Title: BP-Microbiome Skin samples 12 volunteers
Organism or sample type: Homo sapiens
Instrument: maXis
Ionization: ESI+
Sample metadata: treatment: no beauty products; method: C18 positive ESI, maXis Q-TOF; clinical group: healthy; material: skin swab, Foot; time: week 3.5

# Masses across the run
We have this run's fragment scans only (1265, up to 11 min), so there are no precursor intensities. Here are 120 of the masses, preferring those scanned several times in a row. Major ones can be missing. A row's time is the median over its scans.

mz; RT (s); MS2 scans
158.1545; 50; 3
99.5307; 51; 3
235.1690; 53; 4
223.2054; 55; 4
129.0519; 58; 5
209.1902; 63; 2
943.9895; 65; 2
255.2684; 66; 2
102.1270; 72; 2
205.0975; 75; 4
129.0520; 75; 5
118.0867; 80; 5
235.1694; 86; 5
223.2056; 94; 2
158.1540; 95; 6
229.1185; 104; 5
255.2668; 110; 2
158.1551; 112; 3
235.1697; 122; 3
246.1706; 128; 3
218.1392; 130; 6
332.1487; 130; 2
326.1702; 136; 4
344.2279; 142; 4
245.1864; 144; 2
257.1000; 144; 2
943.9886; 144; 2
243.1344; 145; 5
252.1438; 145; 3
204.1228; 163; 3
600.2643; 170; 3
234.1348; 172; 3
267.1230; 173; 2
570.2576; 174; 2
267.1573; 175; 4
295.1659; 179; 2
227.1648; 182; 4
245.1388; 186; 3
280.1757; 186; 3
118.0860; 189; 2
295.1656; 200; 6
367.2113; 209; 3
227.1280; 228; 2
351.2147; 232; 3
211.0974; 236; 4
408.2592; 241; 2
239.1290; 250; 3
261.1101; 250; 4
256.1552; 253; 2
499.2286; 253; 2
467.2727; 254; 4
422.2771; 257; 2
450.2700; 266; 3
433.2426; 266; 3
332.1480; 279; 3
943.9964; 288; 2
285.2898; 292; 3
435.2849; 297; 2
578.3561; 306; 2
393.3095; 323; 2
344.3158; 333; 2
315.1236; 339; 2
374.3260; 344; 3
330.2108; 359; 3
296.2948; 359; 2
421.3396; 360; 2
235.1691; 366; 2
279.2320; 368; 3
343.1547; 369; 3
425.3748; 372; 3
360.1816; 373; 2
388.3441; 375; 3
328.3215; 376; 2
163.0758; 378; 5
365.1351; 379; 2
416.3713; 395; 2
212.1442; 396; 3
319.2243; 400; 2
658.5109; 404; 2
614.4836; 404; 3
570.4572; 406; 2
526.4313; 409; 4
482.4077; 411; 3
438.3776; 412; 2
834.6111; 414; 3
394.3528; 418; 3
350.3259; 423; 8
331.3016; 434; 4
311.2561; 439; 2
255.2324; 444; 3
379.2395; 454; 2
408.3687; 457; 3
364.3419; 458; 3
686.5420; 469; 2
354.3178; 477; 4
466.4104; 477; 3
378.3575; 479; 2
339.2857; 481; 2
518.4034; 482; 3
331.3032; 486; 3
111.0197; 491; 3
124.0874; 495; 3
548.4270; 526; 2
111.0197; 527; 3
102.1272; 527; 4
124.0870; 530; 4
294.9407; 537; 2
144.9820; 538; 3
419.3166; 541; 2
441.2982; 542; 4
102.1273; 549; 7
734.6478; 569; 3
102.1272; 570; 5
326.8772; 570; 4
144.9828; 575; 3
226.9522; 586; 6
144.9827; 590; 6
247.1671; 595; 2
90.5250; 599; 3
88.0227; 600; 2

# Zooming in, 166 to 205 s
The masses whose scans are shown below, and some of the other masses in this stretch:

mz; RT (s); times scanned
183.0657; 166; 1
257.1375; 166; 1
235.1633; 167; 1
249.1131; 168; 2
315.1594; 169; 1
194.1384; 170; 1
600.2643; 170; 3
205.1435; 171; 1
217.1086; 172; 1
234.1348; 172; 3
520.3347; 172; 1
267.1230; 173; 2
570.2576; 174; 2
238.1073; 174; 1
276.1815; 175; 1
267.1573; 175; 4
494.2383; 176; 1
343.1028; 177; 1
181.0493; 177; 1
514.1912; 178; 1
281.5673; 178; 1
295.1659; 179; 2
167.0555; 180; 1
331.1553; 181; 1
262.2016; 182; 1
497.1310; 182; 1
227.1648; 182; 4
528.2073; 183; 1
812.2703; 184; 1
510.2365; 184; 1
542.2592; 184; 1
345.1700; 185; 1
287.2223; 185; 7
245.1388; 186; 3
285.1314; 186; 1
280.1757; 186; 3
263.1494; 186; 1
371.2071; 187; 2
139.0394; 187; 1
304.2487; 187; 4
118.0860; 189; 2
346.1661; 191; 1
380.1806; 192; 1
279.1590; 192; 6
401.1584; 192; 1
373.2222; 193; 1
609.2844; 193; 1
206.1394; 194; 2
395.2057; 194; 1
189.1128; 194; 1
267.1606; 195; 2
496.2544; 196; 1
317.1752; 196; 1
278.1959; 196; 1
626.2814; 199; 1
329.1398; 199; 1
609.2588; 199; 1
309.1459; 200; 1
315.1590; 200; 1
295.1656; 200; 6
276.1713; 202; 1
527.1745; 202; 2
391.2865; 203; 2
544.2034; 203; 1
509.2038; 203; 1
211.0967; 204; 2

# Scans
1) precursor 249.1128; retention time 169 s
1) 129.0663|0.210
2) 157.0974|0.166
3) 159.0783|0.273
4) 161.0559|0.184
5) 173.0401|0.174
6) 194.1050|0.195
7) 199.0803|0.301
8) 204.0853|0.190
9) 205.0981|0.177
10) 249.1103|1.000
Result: Composition C14H17O4+; not identified further. This scan alone may not settle the call. Much of the strong signal is not assigned to this ion.

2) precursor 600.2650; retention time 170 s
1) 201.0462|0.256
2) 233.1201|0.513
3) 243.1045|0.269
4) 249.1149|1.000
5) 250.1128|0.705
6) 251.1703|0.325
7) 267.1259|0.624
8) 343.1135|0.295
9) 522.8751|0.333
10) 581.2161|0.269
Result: Tentative composition C28H42NO13+. Estimated probability 0.66.

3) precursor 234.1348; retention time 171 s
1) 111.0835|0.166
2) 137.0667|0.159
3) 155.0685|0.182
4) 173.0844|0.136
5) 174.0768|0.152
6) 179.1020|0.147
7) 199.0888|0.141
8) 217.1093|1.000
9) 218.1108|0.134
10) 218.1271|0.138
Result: Composition C10H20NO5+; not identified further. This scan alone may not settle the call. Much of the strong signal is not assigned to this ion.

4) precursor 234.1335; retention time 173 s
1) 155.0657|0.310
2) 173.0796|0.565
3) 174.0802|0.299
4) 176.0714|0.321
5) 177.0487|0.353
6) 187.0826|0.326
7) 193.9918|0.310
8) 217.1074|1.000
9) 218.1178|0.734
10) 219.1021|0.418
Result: Tentative composition C10H20NO5+. Much of the strong signal is not assigned to this ion.

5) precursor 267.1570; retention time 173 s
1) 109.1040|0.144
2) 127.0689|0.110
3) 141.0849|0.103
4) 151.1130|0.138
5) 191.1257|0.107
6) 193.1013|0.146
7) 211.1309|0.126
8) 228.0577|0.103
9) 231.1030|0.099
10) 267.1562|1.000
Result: Tentative composition C15H23O4+. This scan alone may not settle the call.

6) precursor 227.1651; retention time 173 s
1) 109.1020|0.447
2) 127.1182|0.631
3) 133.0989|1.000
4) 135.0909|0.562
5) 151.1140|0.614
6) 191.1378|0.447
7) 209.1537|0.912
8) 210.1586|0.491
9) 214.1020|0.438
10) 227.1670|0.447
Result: Tentative composition C13H23O3+. This scan alone may not settle the call. Much of the strong signal is not assigned to this ion.

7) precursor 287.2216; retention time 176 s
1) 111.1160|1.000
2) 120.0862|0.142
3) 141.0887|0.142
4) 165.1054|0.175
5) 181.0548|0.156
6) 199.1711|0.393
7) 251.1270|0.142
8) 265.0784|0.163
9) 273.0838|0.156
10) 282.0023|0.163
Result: Tentative composition C16H31O4+. Much of the strong signal is not assigned to this ion.

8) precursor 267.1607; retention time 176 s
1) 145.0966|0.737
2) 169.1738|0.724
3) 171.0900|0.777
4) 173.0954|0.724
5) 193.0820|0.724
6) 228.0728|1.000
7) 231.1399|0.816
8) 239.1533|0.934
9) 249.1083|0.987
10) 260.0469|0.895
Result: Mass differences fit 2 H2O to 231.1399.

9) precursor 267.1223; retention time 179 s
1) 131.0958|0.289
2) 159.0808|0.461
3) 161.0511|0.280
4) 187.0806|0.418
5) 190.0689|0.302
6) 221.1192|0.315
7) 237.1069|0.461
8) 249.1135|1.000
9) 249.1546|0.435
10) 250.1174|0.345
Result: Tentative composition C14H19O5+. Much of the strong signal is not assigned to this ion.

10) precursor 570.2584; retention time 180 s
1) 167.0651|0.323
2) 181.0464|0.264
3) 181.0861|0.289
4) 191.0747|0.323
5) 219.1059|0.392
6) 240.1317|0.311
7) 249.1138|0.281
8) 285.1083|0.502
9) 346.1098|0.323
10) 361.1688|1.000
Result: Tentative composition C27H40NO12+. This scan alone may not settle the call. Estimated probability 0.73.
Peak assignments:
  361.1688: C13H29O11+
  181.0861: C10H13O3+

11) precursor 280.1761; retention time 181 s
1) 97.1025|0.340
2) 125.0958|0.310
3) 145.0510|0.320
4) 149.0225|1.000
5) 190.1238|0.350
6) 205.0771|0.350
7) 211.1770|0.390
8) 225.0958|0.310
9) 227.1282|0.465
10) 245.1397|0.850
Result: Tentative composition C12H26NO6+. This scan alone may not settle the call.

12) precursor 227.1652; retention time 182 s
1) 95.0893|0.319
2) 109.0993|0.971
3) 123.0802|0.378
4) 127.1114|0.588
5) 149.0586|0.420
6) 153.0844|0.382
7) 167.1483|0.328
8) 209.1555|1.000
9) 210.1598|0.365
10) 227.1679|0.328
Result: Composition C13H23O3+; not identified further. Much of the strong signal is not assigned to this ion.

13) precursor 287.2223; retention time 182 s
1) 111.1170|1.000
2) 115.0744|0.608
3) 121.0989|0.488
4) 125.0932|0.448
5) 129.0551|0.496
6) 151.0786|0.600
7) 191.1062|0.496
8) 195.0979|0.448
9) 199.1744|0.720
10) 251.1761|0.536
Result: Tentative composition C16H31O4+. Much of the strong signal is not assigned to this ion.

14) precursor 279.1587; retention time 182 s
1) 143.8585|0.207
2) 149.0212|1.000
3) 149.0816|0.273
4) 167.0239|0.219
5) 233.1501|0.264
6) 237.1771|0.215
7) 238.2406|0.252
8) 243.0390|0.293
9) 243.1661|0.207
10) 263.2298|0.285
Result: Tentative composition C16H23O4+. This scan alone may not settle the call. Much of the strong signal is not assigned to this ion.

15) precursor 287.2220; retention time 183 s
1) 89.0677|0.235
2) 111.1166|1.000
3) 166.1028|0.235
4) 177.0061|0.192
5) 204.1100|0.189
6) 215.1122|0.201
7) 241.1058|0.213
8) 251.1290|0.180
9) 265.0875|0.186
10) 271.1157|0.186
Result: Tentative composition C16H31O4+. Much of the strong signal is not assigned to this ion.

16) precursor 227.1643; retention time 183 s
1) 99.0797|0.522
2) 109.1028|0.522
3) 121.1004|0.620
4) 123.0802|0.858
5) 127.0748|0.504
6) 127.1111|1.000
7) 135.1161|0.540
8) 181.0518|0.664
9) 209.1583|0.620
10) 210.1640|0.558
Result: Composition C13H23O3+; not identified further.

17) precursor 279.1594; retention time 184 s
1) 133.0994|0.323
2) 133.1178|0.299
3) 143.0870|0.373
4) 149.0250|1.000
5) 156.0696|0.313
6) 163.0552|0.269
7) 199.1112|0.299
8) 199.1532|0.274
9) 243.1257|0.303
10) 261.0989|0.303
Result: Ion C16H23O4+, likely [M+H]+ of C16H22O4; structure open. Much of the strong signal is not assigned to this ion.

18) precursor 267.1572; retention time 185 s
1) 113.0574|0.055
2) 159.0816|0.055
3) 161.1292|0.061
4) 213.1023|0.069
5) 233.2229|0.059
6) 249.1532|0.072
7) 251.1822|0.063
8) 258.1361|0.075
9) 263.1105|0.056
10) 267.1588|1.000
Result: Tentative composition C15H23O4+. This scan alone may not settle the call.

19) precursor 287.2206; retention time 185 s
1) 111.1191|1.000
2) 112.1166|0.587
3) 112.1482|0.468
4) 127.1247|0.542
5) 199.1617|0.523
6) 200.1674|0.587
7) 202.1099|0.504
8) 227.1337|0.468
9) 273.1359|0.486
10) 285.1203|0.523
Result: Tentative composition C16H31O4+. This scan alone may not settle the call. Much of the strong signal is not assigned to this ion.

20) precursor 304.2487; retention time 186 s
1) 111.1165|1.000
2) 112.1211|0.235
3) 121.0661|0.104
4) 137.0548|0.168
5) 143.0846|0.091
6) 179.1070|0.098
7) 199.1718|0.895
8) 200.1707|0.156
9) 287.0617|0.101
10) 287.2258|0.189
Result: Tentative composition C16H34NO4+. Much of the strong signal is not assigned to this ion.

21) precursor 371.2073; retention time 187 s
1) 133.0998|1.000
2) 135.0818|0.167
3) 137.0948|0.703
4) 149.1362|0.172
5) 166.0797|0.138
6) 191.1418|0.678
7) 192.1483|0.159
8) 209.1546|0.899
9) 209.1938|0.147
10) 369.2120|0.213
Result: Tentative composition C19H31O7+. Estimated probability 0.89.
Peak assignments:
  209.1546: C13H21O2+
  191.1418: C13H19O+
  137.0948: C9H13O+
  133.0998: C10H13+

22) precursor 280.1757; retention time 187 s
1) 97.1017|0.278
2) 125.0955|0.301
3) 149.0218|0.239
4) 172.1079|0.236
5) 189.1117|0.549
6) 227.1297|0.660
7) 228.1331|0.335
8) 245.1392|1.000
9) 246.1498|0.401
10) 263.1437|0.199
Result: Tentative composition C12H26NO6+. This scan alone may not settle the call.

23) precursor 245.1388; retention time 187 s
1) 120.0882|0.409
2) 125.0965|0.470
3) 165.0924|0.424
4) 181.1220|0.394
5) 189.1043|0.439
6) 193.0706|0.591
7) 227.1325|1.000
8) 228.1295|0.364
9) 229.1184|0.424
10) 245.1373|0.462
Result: Tentative composition C12H21O5+. This scan alone may not settle the call. Much of the strong signal is not assigned to this ion.

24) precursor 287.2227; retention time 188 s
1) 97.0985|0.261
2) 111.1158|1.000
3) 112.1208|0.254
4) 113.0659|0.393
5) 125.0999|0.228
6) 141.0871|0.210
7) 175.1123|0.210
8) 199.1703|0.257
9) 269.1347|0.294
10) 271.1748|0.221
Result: Tentative composition C16H31O4+. This scan alone may not settle the call. Much of the strong signal is not assigned to this ion.

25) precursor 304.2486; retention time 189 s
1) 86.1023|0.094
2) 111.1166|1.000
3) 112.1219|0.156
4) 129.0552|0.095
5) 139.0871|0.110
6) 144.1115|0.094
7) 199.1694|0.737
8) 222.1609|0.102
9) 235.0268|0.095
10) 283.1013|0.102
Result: Tentative composition C16H34NO4+. Estimated probability 0.66.
Peak assignments:
  199.1694: C12H23O2+
  129.0552: C6H9O3+
  111.1166: C8H15+

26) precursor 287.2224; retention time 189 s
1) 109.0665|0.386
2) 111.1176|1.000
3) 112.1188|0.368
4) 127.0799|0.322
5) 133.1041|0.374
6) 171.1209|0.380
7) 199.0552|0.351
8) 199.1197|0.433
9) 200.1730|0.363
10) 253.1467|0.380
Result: Tentative composition C16H31O4+. This scan alone may not settle the call. Much of the strong signal is not assigned to this ion.

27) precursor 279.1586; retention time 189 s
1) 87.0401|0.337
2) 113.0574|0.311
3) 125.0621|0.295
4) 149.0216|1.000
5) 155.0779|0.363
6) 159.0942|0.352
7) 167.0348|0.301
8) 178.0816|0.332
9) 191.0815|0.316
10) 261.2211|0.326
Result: Tentative composition C16H23O4+. Much of the strong signal is not assigned to this ion.

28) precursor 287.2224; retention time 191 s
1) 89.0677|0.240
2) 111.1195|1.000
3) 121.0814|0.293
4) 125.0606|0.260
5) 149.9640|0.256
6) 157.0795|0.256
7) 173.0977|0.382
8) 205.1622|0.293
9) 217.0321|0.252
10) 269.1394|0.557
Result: Tentative composition C16H31O4+. Much of the strong signal is not assigned to this ion.

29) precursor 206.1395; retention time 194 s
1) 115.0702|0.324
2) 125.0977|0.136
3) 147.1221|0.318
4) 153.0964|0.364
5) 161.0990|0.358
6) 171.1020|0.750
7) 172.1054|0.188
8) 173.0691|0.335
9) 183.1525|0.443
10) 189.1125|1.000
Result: Tentative composition C9H20NO4+.

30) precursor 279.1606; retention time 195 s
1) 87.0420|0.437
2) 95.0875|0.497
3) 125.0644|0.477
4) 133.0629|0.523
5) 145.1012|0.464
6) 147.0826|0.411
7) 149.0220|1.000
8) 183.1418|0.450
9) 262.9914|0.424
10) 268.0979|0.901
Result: Tentative composition C16H23O4+. This scan alone may not settle the call. Much of the strong signal is not assigned to this ion.

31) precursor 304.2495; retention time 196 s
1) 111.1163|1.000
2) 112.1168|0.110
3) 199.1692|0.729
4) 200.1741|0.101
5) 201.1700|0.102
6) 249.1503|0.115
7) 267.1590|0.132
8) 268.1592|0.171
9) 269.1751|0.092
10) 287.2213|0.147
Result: Mass differences fit NH3 to 287.2213. Fragments with one fitting formula: 111.1163 C8H15+. Ranked ion formulas (unconfirmed): C16H34NO4+ 0.19.

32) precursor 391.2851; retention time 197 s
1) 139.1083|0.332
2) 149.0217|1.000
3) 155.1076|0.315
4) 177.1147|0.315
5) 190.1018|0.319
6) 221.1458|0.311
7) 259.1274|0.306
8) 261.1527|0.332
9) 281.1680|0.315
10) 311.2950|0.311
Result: Tentative composition C24H39O4+. Much of the strong signal is not assigned to this ion.

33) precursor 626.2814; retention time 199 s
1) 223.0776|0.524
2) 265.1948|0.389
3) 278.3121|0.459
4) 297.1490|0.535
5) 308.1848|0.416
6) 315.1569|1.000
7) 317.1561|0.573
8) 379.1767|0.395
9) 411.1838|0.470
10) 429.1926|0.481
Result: Tentative composition C30H44NO13+. Estimated probability 0.57.
Peak assignments:
  411.1838: C17H31O11+
  379.1767: C20H27O7+
  317.1561: C22H21O2+
  315.1569: C19H23O4+
  308.1848: C17H26NO4+
  297.1490: C19H21O3+
  265.1948: C20H25+

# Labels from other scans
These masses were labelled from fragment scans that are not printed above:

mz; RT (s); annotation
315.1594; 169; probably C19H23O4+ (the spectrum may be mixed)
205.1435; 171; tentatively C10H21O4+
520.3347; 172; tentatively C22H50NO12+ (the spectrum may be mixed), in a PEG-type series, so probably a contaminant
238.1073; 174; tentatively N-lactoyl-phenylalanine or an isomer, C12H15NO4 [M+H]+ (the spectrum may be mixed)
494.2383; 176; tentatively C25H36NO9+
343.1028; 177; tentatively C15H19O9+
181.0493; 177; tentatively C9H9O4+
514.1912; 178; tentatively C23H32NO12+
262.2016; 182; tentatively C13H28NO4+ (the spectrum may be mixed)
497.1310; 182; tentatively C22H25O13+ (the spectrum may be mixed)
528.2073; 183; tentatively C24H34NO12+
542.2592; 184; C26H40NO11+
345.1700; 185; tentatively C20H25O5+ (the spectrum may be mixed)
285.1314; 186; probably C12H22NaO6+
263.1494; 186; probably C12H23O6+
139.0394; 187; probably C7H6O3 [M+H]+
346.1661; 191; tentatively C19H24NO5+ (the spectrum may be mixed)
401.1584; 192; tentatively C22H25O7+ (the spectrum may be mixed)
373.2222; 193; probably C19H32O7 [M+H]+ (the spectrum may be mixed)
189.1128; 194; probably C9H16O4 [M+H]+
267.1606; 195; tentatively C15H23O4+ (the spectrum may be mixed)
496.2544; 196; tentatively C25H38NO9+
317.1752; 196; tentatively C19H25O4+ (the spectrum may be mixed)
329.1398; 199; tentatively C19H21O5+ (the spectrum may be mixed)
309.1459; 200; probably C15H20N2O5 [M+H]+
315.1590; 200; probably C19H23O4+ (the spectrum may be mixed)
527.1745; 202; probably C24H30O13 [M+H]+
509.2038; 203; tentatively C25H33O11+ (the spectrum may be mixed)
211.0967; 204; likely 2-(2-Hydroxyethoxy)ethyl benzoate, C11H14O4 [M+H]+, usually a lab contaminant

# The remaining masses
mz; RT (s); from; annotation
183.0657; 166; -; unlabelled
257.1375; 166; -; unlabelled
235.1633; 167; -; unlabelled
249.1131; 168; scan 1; probably C14H17O4+ (the spectrum may be mixed)
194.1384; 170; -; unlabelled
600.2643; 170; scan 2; tentatively C28H42NO13+
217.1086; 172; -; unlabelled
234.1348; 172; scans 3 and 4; probably C10H20NO5+ (the spectrum may be mixed)
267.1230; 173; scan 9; tentatively C14H19O5+ (the spectrum may be mixed)
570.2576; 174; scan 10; tentatively C27H40NO12+
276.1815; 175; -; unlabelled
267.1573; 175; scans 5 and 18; tentatively C15H23O4+
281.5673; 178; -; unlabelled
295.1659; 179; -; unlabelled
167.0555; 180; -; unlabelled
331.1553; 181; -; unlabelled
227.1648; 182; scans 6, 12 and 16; tentatively C13H23O3+ (the spectrum may be mixed)
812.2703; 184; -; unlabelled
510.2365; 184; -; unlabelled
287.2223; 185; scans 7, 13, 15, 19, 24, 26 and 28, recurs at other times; tentatively C16H31O4+ (the spectrum may be mixed) (perhaps background, or a peak's tail)
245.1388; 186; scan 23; tentatively C12H21O5+ (the spectrum may be mixed)
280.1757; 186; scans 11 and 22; tentatively C12H26NO6+
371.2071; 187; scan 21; tentatively C19H31O7+
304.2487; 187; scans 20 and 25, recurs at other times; tentatively C16H34NO4+ (the spectrum may be mixed) (perhaps background, or a peak's tail)
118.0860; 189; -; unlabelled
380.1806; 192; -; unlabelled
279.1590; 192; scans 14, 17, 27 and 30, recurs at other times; probably C16H22O4 [M+H]+ (the spectrum may be mixed) (perhaps background, or a peak's tail)
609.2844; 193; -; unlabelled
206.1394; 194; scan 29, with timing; probably [M+NH4]+ of the molecule that gives 189.1128 (C9H16O4)
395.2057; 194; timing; probably [M+Na]+ of the molecule that gives 373.2222 (C19H32O7)
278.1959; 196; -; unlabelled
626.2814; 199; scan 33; tentatively C30H44NO13+
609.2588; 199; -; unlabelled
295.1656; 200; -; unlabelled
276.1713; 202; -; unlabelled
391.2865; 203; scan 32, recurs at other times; tentatively C24H39O4+ (the spectrum may be mixed) (perhaps background, or a peak's tail)
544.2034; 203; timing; probably [M+NH4]+ of the molecule that gives 527.1745 (C24H30O13)

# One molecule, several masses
- At 193 s, 2 masses probably come from one molecule, C19H32O7: 373.2222 [M+H]+ and 395.2057 [M+Na]+.
- At 194 s, 2 masses probably come from one molecule, C9H16O4: 189.1128 [M+H]+ and 206.1394 [M+NH4]+.
- At 202 s, 2 masses probably come from one molecule, C24H30O13: 527.1745 [M+H]+ and 544.2034 [M+NH4]+.